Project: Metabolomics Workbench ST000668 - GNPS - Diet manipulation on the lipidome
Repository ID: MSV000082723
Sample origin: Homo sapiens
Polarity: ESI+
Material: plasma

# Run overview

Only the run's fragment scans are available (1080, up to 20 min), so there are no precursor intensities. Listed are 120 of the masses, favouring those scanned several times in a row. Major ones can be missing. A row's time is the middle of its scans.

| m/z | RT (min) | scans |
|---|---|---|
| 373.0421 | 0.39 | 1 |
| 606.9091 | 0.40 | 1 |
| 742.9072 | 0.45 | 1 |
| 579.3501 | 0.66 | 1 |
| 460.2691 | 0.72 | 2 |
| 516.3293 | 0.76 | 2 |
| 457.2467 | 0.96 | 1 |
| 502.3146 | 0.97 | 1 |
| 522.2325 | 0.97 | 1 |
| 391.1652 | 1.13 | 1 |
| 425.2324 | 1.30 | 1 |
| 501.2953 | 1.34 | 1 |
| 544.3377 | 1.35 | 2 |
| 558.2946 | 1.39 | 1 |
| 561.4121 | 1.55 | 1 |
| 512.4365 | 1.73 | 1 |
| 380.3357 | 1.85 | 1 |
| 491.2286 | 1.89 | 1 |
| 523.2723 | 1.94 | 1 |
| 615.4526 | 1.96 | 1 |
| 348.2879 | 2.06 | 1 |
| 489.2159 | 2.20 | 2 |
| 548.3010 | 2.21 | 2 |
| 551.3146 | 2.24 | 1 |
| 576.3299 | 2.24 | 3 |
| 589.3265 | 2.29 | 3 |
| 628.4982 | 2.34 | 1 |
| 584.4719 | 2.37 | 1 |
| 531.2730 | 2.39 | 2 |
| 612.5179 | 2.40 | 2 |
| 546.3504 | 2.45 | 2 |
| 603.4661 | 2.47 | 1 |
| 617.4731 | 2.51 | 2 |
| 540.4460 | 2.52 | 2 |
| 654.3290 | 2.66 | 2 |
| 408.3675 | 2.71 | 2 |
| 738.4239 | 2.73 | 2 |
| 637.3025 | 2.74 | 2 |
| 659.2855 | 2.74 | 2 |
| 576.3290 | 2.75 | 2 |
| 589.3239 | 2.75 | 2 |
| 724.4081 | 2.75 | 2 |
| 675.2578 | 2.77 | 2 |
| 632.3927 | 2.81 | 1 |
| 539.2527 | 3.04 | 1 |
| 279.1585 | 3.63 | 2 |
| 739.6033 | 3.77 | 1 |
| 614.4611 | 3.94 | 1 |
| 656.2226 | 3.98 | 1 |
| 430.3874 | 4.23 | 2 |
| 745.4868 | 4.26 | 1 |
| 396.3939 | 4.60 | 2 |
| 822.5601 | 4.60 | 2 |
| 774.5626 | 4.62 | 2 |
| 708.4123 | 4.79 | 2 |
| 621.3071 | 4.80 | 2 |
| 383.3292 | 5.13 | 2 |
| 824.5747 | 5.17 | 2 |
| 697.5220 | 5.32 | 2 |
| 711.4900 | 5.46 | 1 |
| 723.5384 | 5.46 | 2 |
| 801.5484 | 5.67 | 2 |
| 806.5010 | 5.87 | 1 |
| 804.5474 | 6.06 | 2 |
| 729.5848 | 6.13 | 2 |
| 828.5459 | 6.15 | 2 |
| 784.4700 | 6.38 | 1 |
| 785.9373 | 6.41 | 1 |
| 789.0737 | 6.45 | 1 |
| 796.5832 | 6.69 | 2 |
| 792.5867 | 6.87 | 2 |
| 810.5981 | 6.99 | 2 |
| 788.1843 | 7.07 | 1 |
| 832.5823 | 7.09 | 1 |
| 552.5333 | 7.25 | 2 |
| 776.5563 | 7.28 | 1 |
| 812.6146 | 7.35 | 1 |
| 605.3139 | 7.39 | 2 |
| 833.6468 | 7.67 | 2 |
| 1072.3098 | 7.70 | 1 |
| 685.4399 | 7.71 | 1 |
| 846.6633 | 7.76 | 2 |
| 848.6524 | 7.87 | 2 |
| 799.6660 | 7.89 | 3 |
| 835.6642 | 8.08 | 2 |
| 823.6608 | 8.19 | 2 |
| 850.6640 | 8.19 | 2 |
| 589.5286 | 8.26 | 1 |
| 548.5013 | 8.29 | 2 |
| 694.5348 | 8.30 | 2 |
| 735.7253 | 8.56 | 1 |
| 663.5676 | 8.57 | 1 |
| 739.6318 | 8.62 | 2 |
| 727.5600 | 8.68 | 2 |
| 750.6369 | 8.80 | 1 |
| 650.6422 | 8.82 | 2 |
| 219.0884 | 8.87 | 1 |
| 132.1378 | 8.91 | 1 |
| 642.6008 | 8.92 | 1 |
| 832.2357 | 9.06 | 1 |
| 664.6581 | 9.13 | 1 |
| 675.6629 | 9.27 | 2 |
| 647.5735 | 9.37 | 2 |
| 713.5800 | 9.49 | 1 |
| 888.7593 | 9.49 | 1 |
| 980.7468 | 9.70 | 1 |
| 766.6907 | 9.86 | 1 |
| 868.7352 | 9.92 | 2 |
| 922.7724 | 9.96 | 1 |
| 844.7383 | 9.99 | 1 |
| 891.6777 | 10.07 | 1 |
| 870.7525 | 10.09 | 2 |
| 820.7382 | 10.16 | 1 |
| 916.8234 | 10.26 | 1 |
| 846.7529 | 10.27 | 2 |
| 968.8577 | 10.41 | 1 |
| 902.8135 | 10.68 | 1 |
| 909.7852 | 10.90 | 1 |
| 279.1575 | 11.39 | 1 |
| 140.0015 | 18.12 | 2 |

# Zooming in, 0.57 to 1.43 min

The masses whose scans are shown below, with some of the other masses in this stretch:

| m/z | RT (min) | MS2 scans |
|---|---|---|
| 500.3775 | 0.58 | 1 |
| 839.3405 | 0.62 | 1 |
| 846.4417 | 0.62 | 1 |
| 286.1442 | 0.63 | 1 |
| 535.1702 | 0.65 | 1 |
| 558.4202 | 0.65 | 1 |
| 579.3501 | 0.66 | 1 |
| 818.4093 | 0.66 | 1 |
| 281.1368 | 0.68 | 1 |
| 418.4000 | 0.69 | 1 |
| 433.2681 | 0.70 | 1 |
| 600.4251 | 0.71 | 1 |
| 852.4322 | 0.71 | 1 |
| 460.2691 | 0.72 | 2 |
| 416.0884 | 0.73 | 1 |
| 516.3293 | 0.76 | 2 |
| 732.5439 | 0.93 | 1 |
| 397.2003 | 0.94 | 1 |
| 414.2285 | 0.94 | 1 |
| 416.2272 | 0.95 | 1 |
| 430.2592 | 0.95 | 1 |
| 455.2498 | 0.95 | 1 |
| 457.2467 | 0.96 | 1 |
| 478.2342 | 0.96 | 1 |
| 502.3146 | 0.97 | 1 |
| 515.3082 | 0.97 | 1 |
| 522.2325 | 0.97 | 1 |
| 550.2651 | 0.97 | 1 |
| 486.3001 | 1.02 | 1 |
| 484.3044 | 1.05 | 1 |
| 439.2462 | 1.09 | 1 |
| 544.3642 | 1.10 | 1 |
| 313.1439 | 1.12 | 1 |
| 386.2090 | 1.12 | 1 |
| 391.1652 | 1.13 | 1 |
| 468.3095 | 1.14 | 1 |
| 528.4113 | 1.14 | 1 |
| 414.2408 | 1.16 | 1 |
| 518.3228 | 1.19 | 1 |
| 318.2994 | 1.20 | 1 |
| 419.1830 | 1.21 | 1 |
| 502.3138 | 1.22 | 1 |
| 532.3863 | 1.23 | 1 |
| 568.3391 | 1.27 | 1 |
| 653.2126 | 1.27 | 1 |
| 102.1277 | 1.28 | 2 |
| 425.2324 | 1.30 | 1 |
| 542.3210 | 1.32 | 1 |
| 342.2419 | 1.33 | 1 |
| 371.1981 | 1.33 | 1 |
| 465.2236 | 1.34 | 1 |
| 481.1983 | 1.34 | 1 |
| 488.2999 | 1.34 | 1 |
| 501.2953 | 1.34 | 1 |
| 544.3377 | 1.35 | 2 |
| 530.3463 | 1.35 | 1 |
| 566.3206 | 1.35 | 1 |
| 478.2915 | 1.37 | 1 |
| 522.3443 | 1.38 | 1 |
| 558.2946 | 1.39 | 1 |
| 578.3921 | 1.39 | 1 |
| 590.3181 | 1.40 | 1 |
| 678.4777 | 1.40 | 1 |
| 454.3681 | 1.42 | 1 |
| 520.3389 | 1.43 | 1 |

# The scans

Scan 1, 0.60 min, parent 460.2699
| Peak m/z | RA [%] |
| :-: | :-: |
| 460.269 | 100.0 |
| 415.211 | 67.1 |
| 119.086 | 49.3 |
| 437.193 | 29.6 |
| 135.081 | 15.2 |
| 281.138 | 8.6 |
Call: Losses from the precursor: C2H7N to 415.211. Tentative composition C26H38NO6+.

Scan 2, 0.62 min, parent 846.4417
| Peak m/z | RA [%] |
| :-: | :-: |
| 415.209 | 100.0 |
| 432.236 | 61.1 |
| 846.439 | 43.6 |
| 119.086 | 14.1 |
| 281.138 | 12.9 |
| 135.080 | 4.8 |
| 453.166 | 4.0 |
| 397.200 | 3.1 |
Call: Tentative composition C48H64NO12+. Another ion of the same compound would help confirm this.

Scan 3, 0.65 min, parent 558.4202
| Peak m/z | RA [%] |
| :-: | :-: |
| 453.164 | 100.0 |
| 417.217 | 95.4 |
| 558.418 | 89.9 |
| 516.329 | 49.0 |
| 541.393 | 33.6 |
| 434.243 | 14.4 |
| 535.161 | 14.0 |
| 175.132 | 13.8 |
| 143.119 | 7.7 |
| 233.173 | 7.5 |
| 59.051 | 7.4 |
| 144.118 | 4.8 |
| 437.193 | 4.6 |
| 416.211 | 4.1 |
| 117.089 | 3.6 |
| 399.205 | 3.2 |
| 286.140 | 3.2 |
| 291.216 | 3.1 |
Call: Losses from the precursor: NH3 to 541.393. Tentative composition C27H60NO10+. A better scan would help confirm this. Some main peaks are unassigned, so the spectrum may be mixed.

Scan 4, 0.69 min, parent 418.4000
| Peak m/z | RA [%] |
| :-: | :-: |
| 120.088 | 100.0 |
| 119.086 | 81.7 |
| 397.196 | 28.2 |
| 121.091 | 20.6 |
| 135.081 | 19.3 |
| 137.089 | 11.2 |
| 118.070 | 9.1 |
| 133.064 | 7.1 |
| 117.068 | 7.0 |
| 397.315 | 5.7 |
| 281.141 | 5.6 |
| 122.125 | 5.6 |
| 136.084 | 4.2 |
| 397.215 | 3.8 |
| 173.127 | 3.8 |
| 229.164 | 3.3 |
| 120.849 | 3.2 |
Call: Small ions: 135.081 C9H11O+, 119.086 C9H11+. No formula scored well. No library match.

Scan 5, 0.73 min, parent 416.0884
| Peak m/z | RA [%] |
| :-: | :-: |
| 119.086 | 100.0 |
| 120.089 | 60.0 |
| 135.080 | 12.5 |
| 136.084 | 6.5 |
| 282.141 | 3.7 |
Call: Small ions: 119.086 C9H11+. Candidate ion formulas, none certain: C19H18N3O6S+, score 0.16. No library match.

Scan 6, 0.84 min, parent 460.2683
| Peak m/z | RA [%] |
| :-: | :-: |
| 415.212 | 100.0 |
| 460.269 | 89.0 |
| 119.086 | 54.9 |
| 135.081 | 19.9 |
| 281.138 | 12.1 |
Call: Losses from the precursor: C2H7N to 415.212. Tentative composition C26H38NO6+.

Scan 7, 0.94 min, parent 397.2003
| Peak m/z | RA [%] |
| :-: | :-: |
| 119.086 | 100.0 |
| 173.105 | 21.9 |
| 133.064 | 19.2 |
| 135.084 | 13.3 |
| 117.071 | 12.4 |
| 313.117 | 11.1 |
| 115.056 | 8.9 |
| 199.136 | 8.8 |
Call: Ion formula C24H29O5+; adduct and structure open. A better scan would help confirm this.
Structure candidates for C24H30O6 [M+H-H2O]+, most likely first:
Dimethyldibenzylidene sorbitol, Cc1ccc(C2OC3COC(c4ccc(C)c(C)c4)OC3C(C(O)CO)O2)cc1C, p=0.17
Cc1ccc(C)c(C2OC3COC(c4cc(C)ccc4C)OC3C(C(O)CO)O2)c1, p=0.06
not listed, p=0.77

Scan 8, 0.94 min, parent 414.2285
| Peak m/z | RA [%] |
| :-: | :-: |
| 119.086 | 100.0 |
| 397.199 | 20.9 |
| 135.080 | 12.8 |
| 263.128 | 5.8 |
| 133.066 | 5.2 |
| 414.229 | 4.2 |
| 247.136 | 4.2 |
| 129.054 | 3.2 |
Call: Ion C24H32NO5+, likely [M+NH4]+ of C24H28O5; structure open.

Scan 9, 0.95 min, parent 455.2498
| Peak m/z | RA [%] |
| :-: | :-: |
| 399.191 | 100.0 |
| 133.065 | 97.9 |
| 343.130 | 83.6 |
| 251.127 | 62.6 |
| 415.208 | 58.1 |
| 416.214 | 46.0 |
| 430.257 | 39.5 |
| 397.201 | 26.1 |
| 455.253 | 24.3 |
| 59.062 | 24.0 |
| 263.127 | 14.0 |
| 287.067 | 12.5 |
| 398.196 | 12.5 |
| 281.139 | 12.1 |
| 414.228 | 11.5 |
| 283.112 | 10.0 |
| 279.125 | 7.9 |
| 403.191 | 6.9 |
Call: Tentative composition C26H35N2O5+. Another ion of the same compound would help confirm this.

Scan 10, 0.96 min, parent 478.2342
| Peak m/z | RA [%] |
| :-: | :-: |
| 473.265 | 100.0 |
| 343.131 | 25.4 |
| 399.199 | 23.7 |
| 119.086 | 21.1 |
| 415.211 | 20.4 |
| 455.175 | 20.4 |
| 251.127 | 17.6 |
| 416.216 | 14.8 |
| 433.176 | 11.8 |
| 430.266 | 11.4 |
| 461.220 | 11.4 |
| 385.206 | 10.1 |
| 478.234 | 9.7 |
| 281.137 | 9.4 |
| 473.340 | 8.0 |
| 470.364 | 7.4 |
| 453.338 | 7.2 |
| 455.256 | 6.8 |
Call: Losses from the precursor: C2H7N to 433.176. Small ions: 119.086 C9H11+. No formula scored well. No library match.

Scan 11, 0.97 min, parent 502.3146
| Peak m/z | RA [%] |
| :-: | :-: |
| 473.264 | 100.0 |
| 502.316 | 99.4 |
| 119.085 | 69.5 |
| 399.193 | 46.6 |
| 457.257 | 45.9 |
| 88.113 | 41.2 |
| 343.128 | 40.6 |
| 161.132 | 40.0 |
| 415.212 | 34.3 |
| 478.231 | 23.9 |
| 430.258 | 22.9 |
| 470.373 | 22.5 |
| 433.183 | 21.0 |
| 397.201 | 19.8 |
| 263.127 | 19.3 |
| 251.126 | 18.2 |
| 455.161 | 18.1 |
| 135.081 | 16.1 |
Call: Losses from the precursor: C2H7N to 457.257. Small ions: 119.085 C9H11+, 88.113 C5H14N+. No formula scored well. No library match.

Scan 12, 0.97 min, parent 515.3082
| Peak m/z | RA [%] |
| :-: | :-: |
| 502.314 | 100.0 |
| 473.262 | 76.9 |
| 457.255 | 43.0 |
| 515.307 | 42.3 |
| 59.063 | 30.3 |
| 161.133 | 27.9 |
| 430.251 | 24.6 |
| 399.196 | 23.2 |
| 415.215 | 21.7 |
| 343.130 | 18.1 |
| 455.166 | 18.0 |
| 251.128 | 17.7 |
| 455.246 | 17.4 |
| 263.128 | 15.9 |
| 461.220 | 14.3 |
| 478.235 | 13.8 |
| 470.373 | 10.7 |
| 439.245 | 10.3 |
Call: Losses from the precursor: C3H6 to 473.262. Small ions: 161.133 C12H17+. No formula scored well. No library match.

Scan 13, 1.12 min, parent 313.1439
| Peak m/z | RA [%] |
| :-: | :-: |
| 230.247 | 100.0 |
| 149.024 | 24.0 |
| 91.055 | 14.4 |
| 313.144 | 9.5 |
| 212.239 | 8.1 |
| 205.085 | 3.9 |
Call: Ion formula C19H21O4+; adduct and structure open. A better scan would help confirm this. Some main peaks are unassigned, so the spectrum may be mixed.

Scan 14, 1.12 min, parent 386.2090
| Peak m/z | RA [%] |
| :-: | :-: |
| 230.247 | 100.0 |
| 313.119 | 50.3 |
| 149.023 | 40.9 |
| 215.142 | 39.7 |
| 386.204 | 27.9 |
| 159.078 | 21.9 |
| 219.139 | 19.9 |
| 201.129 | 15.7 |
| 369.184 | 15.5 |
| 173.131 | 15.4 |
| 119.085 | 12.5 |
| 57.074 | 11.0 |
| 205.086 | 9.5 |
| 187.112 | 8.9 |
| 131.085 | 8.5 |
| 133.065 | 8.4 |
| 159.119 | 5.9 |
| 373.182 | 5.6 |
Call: Losses from the precursor: NH3 to 369.184. Tentative composition C21H28N3O4+. A better scan would help confirm this.

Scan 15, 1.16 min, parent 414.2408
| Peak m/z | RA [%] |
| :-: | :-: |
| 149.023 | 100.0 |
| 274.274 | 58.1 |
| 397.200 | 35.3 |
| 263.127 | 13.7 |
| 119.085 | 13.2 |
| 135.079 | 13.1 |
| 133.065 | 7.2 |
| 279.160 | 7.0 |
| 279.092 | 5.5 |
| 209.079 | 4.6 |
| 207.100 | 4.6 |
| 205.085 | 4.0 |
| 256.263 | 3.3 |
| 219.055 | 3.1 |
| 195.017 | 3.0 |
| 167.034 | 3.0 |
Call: Small ions: 119.085 C9H11+. Candidate ion formulas, none certain: C20H36N3O4S+, score 0.11. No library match.

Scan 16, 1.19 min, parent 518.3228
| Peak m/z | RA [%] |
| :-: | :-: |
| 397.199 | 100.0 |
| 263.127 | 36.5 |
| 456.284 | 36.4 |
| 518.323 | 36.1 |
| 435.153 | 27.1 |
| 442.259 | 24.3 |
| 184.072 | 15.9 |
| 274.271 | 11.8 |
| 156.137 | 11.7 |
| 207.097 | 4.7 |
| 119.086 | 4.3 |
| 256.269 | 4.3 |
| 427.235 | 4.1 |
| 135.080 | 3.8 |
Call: Ion formula C26H49NO7P+; adduct and structure open. A better scan would help confirm this. Some main peaks are unassigned, so the spectrum may be mixed.

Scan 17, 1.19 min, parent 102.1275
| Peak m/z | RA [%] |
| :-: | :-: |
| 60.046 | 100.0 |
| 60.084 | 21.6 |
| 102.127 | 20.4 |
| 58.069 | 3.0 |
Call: Tentative composition C6H16N+. Some main peaks are unassigned, so the spectrum may be mixed.

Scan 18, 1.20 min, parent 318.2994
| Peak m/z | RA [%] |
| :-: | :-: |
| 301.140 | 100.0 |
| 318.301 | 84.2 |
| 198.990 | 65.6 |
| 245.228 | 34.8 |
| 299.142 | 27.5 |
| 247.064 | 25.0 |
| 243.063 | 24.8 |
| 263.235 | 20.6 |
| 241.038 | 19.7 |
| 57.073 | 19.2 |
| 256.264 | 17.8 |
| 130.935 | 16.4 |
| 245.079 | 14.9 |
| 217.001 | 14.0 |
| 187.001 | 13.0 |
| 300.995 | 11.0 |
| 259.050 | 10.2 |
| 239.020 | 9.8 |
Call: Tentative composition C18H40NO3+. Some main peaks are unassigned, so the spectrum may be mixed.

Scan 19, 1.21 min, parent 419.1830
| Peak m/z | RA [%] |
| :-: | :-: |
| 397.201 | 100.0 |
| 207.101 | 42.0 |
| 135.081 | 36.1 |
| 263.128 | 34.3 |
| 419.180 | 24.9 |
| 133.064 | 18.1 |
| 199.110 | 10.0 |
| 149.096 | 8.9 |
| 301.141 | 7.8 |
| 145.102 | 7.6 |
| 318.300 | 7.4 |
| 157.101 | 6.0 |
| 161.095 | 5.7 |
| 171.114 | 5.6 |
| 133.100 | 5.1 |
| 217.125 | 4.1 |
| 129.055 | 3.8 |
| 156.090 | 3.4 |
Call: Assigned product ions: 263.128 C15H19O4+, 207.101 C12H15O3+, 149.096 C10H13O+, 145.102 C11H13+, 135.081 C9H11O+, 133.064 C9H9O+. Tentative composition C24H28NaO5+.
Structure candidates for C24H28O5 [M+Na]+, most likely first:
C#CCOCC(O)COc1ccc(C(C)(C)c2ccc(OCC3CO3)cc2)cc1, p=0.07
CC12CCC(=O)C=C1CC(C(=O)C=O)C1C2=CCC2(C)C1CCC21CCC(=O)O1, p=0.07
not listed, p=0.86

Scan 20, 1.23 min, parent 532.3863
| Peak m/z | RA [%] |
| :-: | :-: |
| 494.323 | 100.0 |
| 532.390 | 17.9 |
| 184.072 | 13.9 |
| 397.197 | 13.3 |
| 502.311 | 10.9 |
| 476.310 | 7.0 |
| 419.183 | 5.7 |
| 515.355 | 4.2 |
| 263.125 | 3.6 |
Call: Tentative composition C28H54NO8+. Some main peaks are unassigned, so the spectrum may be mixed.

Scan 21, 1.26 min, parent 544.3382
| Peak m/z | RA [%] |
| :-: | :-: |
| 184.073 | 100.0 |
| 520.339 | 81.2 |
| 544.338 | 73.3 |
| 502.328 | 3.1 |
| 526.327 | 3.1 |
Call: Ion C28H51NO7P+, likely [M+H]+ of C28H50NO7P; structure open. Class: Glycerophospholipids.

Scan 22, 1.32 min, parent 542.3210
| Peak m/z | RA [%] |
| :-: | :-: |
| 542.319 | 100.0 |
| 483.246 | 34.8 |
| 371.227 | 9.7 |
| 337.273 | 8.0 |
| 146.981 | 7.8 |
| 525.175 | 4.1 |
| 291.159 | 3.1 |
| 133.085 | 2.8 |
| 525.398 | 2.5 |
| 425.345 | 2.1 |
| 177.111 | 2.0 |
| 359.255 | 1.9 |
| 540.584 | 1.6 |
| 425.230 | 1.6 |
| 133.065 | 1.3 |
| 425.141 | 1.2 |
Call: Losses from the precursor: C3H9N to 483.246. A weak lead: LPC 18:2, C26H50NO7P, [M+Na]+.

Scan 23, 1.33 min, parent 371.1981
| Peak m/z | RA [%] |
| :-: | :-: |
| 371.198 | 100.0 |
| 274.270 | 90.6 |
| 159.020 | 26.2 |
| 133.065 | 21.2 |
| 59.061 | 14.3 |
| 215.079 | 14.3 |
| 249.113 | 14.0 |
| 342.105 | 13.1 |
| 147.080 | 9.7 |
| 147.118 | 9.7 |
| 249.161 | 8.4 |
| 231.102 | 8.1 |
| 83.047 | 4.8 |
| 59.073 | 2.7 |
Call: Small ions: 147.118 C11H15+, 59.061 C2H7N2+. No formula scored well. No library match.

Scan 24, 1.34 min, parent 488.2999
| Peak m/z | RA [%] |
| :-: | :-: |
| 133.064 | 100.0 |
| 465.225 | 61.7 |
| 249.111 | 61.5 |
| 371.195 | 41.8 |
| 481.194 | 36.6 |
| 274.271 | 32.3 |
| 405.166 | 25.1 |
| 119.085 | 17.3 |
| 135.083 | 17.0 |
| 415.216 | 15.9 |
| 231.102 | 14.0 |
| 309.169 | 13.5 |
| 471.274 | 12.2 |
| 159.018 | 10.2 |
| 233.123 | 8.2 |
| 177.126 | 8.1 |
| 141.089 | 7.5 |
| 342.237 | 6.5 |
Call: Losses from the precursor: NH3 to 471.274. Tentative composition C28H42NO6+.

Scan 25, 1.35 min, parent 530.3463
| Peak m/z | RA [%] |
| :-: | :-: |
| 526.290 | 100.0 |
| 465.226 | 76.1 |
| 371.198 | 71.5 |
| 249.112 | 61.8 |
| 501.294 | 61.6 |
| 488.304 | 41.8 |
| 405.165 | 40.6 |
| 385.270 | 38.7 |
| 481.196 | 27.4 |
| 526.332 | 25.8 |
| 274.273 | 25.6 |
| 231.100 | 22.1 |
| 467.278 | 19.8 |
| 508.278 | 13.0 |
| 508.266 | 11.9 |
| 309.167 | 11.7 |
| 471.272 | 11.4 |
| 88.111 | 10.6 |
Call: Losses from the precursor: C3H9N to 471.272. Small ions: 88.111 C5H14N+. No formula scored well. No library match.

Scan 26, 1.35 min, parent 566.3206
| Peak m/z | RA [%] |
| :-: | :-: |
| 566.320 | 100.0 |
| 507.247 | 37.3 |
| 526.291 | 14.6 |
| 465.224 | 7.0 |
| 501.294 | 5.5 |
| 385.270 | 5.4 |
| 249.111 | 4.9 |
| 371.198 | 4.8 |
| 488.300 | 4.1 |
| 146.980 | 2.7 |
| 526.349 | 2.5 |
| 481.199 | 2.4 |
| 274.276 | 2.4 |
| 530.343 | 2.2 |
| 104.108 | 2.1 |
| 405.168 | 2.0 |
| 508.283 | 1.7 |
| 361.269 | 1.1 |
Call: Comes out with scan 21, and the two masses fit one molecule, C28H50NO7P, as [M+H]+ there and [M+Na]+ here. So this ion is probably C28H50NNaO7P+.

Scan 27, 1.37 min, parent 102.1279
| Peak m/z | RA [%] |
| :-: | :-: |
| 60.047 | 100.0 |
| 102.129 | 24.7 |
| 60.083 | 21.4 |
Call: Tentative composition C6H16N+. Some main peaks are unassigned, so the spectrum may be mixed.

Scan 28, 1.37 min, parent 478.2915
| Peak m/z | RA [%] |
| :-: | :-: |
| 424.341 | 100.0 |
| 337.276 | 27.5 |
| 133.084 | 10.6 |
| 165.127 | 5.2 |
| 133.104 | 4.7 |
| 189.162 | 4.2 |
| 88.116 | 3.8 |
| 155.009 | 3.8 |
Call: Peaks explained: 189.162 C14H21+, 165.127 C11H17O+. Tentative composition C23H45NO7P+. Some main peaks are unassigned, so the spectrum may be mixed.

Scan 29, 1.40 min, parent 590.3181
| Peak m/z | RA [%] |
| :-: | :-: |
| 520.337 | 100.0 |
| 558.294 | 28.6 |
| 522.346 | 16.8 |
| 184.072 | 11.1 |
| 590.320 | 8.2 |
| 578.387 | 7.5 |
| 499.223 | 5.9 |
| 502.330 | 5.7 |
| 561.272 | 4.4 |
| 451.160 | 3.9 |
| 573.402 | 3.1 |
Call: Losses from the precursor: CH4O to 558.294. Tentative composition C30H50NNaO7P+. A better scan would help confirm this.

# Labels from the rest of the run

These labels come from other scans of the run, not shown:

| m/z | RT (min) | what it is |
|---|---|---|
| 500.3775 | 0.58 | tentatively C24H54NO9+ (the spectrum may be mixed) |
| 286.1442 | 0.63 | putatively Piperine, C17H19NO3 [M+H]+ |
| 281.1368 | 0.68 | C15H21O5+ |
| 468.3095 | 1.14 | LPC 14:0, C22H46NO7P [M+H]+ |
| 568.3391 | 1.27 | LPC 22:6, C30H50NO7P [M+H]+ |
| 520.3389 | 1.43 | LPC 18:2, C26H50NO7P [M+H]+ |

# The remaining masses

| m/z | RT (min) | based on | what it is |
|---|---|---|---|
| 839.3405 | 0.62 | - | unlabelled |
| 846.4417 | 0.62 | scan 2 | tentatively C48H64NO12+ |
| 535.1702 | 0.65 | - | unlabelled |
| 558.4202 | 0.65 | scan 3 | tentatively C27H60NO10+ (the spectrum may be mixed) |
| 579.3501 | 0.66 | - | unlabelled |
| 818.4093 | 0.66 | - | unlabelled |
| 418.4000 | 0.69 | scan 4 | unlabelled |
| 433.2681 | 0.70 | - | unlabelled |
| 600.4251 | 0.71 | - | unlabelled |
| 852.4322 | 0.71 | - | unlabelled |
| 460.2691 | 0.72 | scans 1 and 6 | tentatively C26H38NO6+ |
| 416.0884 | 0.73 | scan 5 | unlabelled |
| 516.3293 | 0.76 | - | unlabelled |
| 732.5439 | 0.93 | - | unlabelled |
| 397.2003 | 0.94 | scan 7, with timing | probably [M+H]+ of the molecule that gives 414.2285 (C24H28O5) |
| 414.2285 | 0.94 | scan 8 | probably C24H28O5 [M+NH4]+ |
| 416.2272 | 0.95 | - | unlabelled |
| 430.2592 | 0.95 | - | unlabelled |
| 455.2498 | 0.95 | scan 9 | tentatively C26H35N2O5+ |
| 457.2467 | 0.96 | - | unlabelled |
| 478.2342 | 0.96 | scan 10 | unlabelled |
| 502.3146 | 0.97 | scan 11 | unlabelled |
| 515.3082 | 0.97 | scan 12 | unlabelled |
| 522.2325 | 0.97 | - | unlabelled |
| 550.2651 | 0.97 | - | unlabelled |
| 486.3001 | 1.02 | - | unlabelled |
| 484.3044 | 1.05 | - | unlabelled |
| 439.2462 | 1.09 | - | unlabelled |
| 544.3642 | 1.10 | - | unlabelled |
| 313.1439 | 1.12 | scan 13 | probably C19H21O4+ (the spectrum may be mixed) |
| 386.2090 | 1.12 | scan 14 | tentatively C21H28N3O4+ |
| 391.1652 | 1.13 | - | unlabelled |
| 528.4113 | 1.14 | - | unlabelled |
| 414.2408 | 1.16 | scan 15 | unlabelled |
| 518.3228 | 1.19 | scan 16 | probably C26H49NO7P+ (the spectrum may be mixed) |
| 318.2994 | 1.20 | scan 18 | tentatively C18H40NO3+ (the spectrum may be mixed) |
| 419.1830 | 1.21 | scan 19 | tentatively C24H28NaO5+ |
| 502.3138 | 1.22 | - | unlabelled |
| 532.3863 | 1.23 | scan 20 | tentatively C28H54NO8+ (the spectrum may be mixed) |
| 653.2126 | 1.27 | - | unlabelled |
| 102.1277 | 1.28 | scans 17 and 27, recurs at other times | tentatively C6H16N+ (the spectrum may be mixed) (perhaps background, or a peak's tail) |
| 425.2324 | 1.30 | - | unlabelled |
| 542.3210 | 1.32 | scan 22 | tentatively LPC 18:2, C26H50NO7P [M+Na]+ |
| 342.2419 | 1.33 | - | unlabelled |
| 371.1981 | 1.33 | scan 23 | unlabelled |
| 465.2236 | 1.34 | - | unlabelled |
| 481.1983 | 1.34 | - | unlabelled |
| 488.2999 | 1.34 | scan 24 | tentatively C28H42NO6+ |
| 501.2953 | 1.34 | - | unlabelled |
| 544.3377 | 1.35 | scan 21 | probably C28H50NO7P [M+H]+ |
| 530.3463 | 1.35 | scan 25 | unlabelled |
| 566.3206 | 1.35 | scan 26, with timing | probably [M+Na]+ of the molecule that gives 544.3377 (C28H50NO7P) |
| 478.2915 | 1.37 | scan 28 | tentatively C23H45NO7P+ (the spectrum may be mixed) |
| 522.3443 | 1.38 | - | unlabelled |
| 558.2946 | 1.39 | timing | probably [M+K]+ of the molecule that gives 520.3389 (LPC 18:2) |
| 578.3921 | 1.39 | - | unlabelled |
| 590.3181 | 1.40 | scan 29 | tentatively C30H50NNaO7P+ |
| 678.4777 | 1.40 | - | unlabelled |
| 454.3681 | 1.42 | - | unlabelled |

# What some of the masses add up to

- At 0.94 min, 2 masses probably come from one molecule, C24H28O5: 414.2285 [M+NH4]+ and 397.2003 [M+H]+.
- At 1.35 min, 2 masses probably come from one molecule, C28H50NO7P: 544.3377 [M+H]+ and 566.3206 [M+Na]+.
- At 1.43 min, 2 masses probably come from one molecule, LPC 18:2 (C26H50NO7P): 520.3389 [M+H]+ and 558.2946 [M+K]+.